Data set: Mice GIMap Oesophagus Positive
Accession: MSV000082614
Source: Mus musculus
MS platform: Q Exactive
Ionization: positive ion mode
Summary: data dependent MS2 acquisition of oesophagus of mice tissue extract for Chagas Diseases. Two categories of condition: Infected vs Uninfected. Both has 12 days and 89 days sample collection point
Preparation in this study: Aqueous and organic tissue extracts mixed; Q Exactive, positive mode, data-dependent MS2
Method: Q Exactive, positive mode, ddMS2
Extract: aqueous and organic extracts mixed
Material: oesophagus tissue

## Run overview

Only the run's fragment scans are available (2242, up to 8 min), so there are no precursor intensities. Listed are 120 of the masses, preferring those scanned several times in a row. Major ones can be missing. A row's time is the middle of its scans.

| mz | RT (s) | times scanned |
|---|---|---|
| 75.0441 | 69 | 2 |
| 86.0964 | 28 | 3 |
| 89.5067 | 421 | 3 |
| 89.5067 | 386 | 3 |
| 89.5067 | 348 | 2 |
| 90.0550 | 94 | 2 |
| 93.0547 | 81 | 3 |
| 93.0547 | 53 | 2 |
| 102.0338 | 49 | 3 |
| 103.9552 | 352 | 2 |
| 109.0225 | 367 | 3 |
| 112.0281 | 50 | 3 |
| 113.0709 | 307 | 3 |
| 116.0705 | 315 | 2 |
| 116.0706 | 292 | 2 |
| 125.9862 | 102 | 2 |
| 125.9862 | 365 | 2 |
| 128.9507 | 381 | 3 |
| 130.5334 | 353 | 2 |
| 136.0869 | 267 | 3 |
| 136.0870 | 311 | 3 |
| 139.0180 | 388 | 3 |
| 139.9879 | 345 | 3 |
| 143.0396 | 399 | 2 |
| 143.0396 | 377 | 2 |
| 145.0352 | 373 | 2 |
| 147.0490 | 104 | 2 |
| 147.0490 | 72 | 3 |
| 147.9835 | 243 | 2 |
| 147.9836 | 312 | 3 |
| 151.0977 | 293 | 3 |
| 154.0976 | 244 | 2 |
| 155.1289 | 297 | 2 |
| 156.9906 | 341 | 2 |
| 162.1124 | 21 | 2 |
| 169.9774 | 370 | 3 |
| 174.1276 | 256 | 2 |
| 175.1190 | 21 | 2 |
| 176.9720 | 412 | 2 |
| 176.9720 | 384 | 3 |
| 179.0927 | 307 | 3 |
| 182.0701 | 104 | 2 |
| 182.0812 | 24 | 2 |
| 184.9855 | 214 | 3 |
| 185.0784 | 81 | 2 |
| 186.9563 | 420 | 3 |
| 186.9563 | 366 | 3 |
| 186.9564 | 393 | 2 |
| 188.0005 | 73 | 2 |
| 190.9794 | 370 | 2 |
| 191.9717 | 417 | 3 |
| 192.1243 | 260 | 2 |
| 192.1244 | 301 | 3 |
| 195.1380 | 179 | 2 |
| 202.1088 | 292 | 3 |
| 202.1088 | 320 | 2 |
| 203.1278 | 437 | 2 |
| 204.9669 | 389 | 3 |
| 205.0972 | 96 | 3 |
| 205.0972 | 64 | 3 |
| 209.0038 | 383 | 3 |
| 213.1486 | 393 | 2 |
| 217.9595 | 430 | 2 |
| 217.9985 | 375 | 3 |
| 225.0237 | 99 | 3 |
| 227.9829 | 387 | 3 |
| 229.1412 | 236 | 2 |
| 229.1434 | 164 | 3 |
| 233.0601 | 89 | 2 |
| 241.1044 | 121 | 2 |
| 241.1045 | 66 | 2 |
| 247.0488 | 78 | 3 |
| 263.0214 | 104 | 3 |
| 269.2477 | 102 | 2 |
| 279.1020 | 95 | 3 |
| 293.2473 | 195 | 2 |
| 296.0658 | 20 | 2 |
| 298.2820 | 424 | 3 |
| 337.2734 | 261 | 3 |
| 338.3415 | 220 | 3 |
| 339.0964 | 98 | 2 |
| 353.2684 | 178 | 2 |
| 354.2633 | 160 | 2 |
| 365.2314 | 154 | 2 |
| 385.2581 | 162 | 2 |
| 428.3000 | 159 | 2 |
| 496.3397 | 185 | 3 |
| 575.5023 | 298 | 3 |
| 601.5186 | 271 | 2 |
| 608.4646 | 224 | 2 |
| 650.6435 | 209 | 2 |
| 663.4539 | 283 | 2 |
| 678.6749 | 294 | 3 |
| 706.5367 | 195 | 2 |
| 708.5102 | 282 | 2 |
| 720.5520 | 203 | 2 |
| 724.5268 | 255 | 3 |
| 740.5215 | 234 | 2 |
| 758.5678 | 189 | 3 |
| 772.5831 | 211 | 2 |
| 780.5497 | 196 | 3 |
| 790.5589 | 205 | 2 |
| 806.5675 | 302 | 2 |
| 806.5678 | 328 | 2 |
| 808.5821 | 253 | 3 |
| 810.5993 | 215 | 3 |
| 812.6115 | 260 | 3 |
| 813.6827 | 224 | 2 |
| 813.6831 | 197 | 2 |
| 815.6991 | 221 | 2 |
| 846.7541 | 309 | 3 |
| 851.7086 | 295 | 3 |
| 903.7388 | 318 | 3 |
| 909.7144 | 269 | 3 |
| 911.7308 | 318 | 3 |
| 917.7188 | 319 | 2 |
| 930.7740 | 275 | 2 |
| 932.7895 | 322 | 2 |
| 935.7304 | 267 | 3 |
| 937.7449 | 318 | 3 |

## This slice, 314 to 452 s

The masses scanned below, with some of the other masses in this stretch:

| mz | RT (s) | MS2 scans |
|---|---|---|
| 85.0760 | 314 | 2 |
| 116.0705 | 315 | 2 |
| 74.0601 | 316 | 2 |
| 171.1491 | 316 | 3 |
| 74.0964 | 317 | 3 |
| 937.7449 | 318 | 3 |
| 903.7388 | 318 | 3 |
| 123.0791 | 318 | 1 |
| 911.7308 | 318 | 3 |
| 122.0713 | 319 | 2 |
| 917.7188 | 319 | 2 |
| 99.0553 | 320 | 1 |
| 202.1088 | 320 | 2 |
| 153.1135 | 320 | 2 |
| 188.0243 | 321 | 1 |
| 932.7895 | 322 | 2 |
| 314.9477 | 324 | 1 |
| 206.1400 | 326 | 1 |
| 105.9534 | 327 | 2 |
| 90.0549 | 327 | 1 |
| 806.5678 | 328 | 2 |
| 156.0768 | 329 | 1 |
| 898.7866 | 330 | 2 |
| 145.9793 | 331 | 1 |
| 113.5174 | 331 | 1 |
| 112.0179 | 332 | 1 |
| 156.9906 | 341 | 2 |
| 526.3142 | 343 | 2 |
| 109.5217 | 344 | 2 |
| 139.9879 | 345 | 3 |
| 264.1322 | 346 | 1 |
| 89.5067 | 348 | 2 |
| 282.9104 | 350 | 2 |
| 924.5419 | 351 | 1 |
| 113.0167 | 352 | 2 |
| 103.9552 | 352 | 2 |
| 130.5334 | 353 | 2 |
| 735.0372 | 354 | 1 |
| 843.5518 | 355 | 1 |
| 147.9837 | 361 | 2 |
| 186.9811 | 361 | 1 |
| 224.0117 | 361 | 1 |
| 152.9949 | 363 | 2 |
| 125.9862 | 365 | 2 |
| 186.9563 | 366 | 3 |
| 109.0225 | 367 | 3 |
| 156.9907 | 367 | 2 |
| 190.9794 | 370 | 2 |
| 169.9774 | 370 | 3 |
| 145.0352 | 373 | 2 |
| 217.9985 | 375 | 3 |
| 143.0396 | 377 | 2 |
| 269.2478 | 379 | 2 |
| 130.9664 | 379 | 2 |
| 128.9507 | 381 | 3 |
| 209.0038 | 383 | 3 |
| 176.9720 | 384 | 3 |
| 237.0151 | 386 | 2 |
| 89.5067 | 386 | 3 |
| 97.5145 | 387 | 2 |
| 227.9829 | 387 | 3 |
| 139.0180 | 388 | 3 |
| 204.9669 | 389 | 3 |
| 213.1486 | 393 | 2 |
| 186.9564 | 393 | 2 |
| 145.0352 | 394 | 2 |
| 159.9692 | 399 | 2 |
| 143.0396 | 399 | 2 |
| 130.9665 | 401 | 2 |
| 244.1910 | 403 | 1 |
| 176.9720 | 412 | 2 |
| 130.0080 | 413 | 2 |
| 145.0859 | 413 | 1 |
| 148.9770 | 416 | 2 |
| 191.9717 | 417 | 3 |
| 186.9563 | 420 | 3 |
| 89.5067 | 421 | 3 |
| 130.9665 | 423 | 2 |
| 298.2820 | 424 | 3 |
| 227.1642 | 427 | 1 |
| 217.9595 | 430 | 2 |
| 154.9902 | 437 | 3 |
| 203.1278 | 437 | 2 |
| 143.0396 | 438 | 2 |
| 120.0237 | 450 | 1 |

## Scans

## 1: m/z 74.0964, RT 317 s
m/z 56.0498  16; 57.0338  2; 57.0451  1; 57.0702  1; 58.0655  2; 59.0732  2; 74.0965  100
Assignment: C4H12N+; most likely C4H11N as [M+H]+. No structure assigned.

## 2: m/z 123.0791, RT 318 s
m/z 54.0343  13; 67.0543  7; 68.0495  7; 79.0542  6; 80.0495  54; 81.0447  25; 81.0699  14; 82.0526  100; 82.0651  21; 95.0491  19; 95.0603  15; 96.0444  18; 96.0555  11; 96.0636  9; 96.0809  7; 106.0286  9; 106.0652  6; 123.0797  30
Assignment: Small ions: 96.0555 C4H6N3+, 95.0603 C5H7N2+, 95.0491 C6H7O+, 82.0651 C5H8N+, 81.0699 C6H9+, 81.0447 C4H5N2+, 80.0495 C5H6N+, 79.0542 C6H7+, 68.0495 C4H6N+, 67.0543 C5H7+, 54.0343 C3H4N+.

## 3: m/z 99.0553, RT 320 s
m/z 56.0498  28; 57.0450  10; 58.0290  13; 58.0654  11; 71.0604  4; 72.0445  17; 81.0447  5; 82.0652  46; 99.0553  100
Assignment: C4H7N2O+; most likely C4H6N2O as [M+H]+. No structure assigned.
Annotated peaks:
  56.0498 C3H6N+ (loss of HNCO)
  57.0450 C2H5N2+ (loss of C2H2O)
  58.0290 C2H4NO+ (loss of C2H3N)
  71.0604 C3H7N2+ (loss of CO)
  72.0445 C3H6NO+ (loss of HCN)
  81.0447 C4H5N2+ (loss of H2O)
  99.0553 precursor

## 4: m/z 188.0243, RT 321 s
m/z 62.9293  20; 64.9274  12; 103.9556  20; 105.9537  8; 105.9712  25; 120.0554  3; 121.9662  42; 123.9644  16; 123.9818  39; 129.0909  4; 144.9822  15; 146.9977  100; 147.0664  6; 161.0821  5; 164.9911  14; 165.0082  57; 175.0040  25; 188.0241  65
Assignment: Reads as iron adduct ion (FeC5H12N2O2+). This scan alone may not settle the call.

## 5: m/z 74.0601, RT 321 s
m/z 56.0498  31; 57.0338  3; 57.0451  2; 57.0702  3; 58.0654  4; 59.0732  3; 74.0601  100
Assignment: C3H8NO+; most likely C3H7NO as [M+H]+. No structure assigned.
Annotated peaks:
  56.0498 C3H6N+ (loss of H2O)
  57.0338 C3H5O+ (loss of NH3)
  74.0601 precursor
Structure candidates for C3H7NO [M+H]+, most likely first:
  0.44 Aminoacetone, CC(=O)CN
  0.56 none of these

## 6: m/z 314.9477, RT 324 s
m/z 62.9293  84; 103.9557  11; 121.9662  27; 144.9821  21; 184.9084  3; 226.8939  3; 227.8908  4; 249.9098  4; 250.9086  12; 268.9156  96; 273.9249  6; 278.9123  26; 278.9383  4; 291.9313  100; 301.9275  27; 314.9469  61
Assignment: Reads as inorganic or metal-containing ion.

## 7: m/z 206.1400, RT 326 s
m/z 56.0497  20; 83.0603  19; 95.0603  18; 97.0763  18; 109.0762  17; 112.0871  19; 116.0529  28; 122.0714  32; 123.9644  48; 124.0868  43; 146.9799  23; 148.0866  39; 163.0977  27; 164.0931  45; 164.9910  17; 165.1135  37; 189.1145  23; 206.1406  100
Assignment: Ion formula probably C10H16N5+.
Annotated peaks:
  56.0497 C3H6N+
  83.0603 C4H7N2+
  95.0603 C5H7N2+
  97.0763 C5H9N2+
  109.0762 C6H9N2+ (loss of C4H7N3)
  112.0871 C5H10N3+ (loss of C5H6N2)
  122.0714 C6H8N3+ (loss of C4H8N2)
  124.0868 C6H10N3+ (loss of C4H6N2)
  148.0866 C8H10N3+ (loss of C2H6N2)
  163.0977 C8H11N4+ (loss of C2H5N)
  164.0931 C7H10N5+ (loss of C3H6)
  165.1135 C8H13N4+ (loss of C2H3N)
  189.1145 C10H13N4+ (loss of NH3)
  206.1406 precursor

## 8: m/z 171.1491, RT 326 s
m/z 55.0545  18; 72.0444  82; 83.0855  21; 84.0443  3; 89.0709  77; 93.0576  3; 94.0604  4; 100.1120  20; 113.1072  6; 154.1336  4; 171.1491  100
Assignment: C9H19N2O+; most likely C9H18N2O as [M+H]+. No structure assigned.
Annotated peaks:
  55.0545 C4H7+
  72.0444 C3H6NO+ (loss of C6H13N)
  83.0855 C6H11+ (loss of C3H8N2O)
  89.0709 C3H9N2O+ (loss of C6H10)
  100.1120 C6H14N+ (loss of C3H5NO)
  113.1072 C6H13N2+ (loss of C3H6O)
  171.1491 precursor
Structure candidates for C9H18N2O [M+H]+, most likely first:
  0.27 3-Cyclohexyl-1,1-dimethylurea, CN(C)C(=O)NC1CCCCC1
  0.73 none of these

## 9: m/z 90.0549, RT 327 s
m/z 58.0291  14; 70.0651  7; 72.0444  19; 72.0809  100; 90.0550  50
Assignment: Ion formula probably C3H8NO2+.

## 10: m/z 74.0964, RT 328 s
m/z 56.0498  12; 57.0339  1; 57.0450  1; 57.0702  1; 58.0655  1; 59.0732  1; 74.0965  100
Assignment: Ion formula probably C4H12N+.

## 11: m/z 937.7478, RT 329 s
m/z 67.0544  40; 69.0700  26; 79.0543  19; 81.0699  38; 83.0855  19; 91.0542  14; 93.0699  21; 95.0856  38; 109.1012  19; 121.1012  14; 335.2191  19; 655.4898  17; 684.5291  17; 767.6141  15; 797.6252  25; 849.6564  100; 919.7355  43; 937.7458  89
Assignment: Ion formula probably C57H102NaO8+.
Annotated peaks:
  67.0544 C5H7+
  69.0700 C5H9+
  79.0543 C6H7+
  81.0699 C6H9+
  83.0855 C6H11+
  91.0542 C7H7+
  93.0699 C7H9+
  95.0856 C7H11+
  109.1012 C8H13+
  121.1012 C9H13+
  335.2191 C18H32NaO4+
  655.4898 C39H68NaO6+
  684.5291 C41H73NaO6+•
  767.6141 C47H84NaO6+
  797.6252 C48H86NaO7+
  849.6564 C52H90NaO7+ (loss of C5H12O)
  919.7355 C57H100NaO7+ (loss of H2O)
  937.7458 precursor

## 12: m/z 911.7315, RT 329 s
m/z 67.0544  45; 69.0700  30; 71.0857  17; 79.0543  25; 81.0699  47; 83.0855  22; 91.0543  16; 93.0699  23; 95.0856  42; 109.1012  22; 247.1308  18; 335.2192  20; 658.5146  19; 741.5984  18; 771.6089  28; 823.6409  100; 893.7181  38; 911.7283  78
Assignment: Ion formula probably C55H100NaO8+.
Annotated peaks:
  67.0544 C5H7+
  69.0700 C5H9+
  71.0857 C5H11+
  79.0543 C6H7+
  81.0699 C6H9+
  83.0855 C6H11+
  91.0543 C7H7+
  93.0699 C7H9+
  95.0856 C7H11+
  109.1012 C8H13+
  247.1308 C13H20NaO3+
  335.2192 C18H32NaO4+
  741.5984 C45H82NaO6+
  771.6089 C46H84NaO7+
  823.6409 C50H88NaO7+ (loss of C5H12O)
  893.7181 C55H98NaO7+ (loss of H2O)
  911.7283 precursor

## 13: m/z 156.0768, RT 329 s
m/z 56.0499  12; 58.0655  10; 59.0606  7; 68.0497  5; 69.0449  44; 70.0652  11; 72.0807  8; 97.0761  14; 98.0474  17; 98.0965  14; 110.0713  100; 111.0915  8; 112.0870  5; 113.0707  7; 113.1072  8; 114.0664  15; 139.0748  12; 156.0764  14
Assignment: Likely histidine, NC(Cc1c[nH]cn1)C(=O)O (C6H9N3O2, [M+H]+).
Annotated peaks:
  56.0499 C3H6N+
  58.0655 C3H8N+ (loss of C3H2N2O2)
  59.0606 C2H7N2+ (loss of C4H3NO2)
  68.0497 C4H6N+ (loss of C2H4N2O2)
  69.0449 C3H5N2+ (loss of C3H5NO2)
  70.0652 C4H8N+ (loss of C2H2N2O2)
  72.0807 C4H10N+ (loss of C2N2O2)
  97.0761 C5H9N2+ (loss of CHNO2)
  110.0713 C5H8N3+ histidine immonium
  112.0870 C5H10N3+ (loss of CO2)
  113.0707 C5H9N2O+ (loss of HNCO)
  114.0664 C4H8N3O+ (loss of C2H2O)
  139.0748 C6H9N3O+•
  156.0764 precursor
Structure candidates for C6H9N3O2 [M+H]+, most likely first:
  0.75 histidine, NC(Cc1c[nH]cn1)C(=O)O
  0.25 none of these

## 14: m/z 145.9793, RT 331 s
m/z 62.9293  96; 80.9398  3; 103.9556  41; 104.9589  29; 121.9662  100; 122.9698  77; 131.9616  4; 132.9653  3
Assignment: Reads as inorganic or metal-containing ion.

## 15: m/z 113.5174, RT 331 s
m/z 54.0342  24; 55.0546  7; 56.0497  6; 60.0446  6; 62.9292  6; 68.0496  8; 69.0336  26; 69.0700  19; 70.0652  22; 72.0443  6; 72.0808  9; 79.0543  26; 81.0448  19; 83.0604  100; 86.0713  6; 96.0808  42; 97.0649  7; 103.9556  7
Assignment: Unknown.

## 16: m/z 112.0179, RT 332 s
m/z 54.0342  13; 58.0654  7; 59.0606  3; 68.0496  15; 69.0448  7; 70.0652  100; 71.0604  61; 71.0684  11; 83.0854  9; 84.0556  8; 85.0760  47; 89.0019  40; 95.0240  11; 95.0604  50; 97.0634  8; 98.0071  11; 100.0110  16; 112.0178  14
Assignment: No annotation.

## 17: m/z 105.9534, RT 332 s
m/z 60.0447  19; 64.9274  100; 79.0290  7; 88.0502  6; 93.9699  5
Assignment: Unassigned.

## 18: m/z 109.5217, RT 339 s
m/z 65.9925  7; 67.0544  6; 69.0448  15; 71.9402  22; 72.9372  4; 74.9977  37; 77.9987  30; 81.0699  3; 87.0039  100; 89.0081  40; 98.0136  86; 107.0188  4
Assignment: Unknown.

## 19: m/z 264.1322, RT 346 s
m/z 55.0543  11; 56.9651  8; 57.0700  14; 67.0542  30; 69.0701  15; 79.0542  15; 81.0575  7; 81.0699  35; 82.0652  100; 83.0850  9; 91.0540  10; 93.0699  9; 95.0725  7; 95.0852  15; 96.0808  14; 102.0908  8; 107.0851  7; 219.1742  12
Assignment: Small ions: 107.0851 C8H11+, 96.0808 C6H10N+, 95.0852 C7H11+, 93.0699 C7H9+, 91.0540 C7H7+, 83.0850 C6H11+, 82.0652 C5H8N+, 81.0699 C6H9+, 79.0542 C6H7+, 69.0701 C5H9+, 67.0542 C5H7+, 57.0700 C4H9+, 55.0543 C4H7+.

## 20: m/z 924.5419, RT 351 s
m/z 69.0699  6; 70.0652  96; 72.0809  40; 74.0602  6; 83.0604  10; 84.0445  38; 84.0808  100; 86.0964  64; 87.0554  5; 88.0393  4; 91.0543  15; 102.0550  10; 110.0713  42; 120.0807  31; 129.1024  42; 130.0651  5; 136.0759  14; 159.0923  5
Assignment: Small ions: 136.0759 C8H10NO+, 129.1024 C6H13N2O+, 120.0807 C8H10N+, 110.0713 C5H8N3+, 102.0550 C4H8NO2+, 91.0543 C7H7+, 87.0554 C3H7N2O+, 86.0964 C5H12N+, 84.0808 C5H10N+, 84.0445 C4H6NO+, 83.0604 C4H7N2+, 74.0602 C3H8NO+, 72.0809 C4H10N+, 70.0652 C4H8N+, 69.0699 C5H9+. Commonly read as 120.0807 (phenylalanine immonium), 110.0713 (histidine immonium), 91.0543 (benzyl or tropylium), though other structures fit.

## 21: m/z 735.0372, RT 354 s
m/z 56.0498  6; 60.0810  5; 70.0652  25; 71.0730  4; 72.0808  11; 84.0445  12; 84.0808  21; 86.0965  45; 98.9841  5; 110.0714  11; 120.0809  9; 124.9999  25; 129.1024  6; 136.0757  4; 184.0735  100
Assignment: Small ions: 129.1024 C6H13N2O+, 120.0809 C8H10N+, 110.0714 C5H8N3+, 86.0965 C5H12N+, 84.0808 C5H10N+, 84.0445 C4H6NO+, 72.0808 C4H10N+, 70.0652 C4H8N+, 60.0810 C3H10N+, 56.0498 C3H6N+. Commonly read as 84.0808 (lysine or pipecolate immonium), 70.0652 (proline immonium), though other structures fit.

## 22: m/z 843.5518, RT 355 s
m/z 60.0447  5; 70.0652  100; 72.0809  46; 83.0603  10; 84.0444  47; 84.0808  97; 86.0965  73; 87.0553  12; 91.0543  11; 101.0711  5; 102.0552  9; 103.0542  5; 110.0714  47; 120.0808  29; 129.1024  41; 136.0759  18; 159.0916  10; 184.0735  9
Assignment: Small ions: 159.0916 C10H11N2+, 136.0759 C8H10NO+, 129.1024 C6H13N2O+, 120.0808 C8H10N+, 110.0714 C5H8N3+, 102.0552 C4H8NO2+, 101.0711 C4H9N2O+, 91.0543 C7H7+, 87.0553 C3H7N2O+, 86.0965 C5H12N+, 84.0808 C5H10N+, 84.0444 C4H6NO+, 83.0603 C4H7N2+, 72.0809 C4H10N+, 70.0652 C4H8N+. Commonly read as 136.0759 (tyrosine immonium), 120.0808 (phenylalanine immonium), 110.0714 (histidine immonium), though other structures fit.

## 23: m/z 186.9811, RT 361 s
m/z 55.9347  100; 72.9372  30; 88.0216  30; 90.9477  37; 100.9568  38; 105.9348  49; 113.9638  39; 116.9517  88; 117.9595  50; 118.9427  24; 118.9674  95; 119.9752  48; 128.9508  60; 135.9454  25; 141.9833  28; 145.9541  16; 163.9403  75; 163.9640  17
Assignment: Reads as inorganic or metal-containing ion.

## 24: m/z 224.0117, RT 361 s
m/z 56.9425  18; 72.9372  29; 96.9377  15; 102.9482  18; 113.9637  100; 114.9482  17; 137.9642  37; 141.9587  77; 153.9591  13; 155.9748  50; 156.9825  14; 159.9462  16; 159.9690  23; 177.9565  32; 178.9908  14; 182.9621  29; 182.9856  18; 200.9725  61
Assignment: Reads as inorganic or metal-containing ion.

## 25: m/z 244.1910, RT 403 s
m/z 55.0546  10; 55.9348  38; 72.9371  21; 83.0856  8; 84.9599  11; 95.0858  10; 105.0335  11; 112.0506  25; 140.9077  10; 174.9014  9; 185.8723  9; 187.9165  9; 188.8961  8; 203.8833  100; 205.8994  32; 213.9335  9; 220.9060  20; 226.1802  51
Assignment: Ion formula probably C13H26NO3+. This scan alone may not settle the call. Much of the strong signal is not assigned to this ion.

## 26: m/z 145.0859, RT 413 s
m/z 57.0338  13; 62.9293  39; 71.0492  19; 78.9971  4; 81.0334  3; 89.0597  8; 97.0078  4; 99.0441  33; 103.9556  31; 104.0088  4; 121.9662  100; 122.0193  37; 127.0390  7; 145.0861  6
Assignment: Composition C7H13O3+; not identified further. This scan alone may not settle the call. Much of the strong signal is not assigned to this ion.

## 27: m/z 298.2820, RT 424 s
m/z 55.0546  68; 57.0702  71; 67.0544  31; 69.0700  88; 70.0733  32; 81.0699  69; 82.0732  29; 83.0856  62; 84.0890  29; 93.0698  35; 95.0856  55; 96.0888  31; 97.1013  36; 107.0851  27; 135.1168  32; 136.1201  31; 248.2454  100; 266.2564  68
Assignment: Composition C19H37O2+; not identified further. What was isolated is the M+1 isotope of that ion.

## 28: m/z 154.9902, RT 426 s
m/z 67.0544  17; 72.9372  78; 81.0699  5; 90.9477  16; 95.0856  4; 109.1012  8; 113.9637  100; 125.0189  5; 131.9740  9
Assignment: Reads as iron adduct ion (FeC4H7N2O+).

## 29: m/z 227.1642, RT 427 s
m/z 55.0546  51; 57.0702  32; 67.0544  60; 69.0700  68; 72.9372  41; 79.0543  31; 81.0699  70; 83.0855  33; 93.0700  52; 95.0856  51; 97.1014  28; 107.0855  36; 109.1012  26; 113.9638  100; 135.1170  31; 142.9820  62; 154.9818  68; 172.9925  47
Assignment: C13H23O3+; most likely C13H22O3 as [M+H]+. No structure assigned.
Annotated peaks:
  55.0546 C4H7+
  57.0702 C4H9+
  67.0544 C5H7+
  69.0700 C5H9+
  79.0543 C6H7+
  81.0699 C6H9+
  83.0855 C6H11+
  93.0700 C7H9+
  95.0856 C7H11+
  97.1014 C7H13+
  107.0855 C8H11+
  109.1012 C8H13+
  135.1170 C10H15+ (loss of C3H8O3)

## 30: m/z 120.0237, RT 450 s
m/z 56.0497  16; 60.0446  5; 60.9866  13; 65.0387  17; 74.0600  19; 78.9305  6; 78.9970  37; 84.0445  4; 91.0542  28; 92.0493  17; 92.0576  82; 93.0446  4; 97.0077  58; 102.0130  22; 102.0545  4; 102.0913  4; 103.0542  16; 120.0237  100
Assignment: Precursor loses H2O to 102.0130. Small ions: 60.0446 C2H6NO+.

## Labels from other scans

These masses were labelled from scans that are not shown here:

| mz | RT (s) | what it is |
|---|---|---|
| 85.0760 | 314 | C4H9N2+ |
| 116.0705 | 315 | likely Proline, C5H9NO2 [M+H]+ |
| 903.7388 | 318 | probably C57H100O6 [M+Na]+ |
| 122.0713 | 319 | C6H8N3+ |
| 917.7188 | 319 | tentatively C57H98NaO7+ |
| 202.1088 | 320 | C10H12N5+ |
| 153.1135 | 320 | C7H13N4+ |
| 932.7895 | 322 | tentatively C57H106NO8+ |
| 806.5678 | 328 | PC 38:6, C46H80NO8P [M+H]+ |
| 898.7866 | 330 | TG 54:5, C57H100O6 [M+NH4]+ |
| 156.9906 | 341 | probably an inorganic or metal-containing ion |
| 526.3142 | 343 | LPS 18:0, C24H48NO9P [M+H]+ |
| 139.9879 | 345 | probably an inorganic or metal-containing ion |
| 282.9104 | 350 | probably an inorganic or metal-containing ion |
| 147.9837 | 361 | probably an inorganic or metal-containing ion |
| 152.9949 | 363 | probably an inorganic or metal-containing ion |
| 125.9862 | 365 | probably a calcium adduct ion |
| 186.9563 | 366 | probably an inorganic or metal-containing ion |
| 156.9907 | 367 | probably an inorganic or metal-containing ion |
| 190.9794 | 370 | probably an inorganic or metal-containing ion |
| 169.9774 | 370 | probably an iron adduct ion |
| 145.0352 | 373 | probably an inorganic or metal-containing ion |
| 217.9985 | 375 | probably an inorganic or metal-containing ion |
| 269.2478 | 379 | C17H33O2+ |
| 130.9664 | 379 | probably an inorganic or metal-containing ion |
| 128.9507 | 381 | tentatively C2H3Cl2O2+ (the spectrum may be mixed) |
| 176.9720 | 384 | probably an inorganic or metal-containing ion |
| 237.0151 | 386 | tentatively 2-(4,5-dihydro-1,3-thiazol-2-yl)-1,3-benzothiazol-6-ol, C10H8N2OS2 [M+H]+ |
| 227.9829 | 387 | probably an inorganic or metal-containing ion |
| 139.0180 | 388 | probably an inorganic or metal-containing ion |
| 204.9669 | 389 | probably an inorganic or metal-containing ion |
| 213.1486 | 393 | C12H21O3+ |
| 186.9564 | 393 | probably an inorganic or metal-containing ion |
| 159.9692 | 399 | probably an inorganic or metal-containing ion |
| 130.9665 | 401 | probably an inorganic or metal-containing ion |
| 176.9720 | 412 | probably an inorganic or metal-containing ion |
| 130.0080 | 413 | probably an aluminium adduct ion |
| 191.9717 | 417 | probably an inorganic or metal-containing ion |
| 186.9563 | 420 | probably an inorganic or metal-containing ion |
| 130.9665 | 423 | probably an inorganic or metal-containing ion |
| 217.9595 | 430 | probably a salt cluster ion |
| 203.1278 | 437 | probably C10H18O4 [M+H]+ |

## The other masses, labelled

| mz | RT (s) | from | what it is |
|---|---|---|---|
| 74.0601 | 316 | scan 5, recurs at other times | probably C3H7NO [M+H]+ (perhaps background, or a peak's tail) |
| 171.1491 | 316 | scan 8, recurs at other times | probably C9H18N2O [M+H]+ (perhaps background, or a peak's tail) |
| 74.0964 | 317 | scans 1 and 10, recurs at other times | probably C4H11N [M+H]+ (perhaps background, or a peak's tail) |
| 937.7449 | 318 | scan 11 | tentatively C57H102NaO8+ |
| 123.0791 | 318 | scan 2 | unknown |
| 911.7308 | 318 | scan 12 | tentatively C55H100NaO8+ |
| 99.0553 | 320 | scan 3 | probably C4H6N2O [M+H]+ |
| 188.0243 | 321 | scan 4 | probably an iron adduct ion |
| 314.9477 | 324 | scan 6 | probably an inorganic or metal-containing ion |
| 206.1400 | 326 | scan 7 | tentatively C10H16N5+ |
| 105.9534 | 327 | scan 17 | unknown |
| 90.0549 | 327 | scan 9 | tentatively C3H8NO2+ |
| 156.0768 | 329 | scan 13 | likely histidine, C6H9N3O2 [M+H]+ |
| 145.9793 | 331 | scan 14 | probably an inorganic or metal-containing ion |
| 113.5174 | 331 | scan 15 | unknown |
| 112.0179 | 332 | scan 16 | unknown |
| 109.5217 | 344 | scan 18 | unknown |
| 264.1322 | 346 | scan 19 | unknown |
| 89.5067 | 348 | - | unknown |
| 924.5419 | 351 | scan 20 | unknown |
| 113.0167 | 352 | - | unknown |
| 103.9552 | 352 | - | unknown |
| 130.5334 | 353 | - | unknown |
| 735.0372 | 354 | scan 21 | unknown |
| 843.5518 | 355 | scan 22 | unknown |
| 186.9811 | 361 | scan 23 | probably an inorganic or metal-containing ion |
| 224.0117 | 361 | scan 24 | probably an inorganic or metal-containing ion |
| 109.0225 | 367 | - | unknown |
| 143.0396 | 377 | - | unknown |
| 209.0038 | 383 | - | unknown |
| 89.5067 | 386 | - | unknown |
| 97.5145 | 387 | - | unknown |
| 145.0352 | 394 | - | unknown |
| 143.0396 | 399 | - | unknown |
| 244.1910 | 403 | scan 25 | tentatively C13H26NO3+ (the spectrum may be mixed) |
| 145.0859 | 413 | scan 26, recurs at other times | probably C7H13O3+ (the spectrum may be mixed) (perhaps background, or a peak's tail) |
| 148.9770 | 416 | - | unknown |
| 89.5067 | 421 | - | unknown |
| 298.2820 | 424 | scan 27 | perhaps an isotope peak of C19H37O2+ |
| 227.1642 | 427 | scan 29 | probably C13H22O3 [M+H]+ |
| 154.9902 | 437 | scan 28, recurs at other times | probably an iron adduct ion (perhaps background, or a peak's tail) |
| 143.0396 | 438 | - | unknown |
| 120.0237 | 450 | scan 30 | unknown |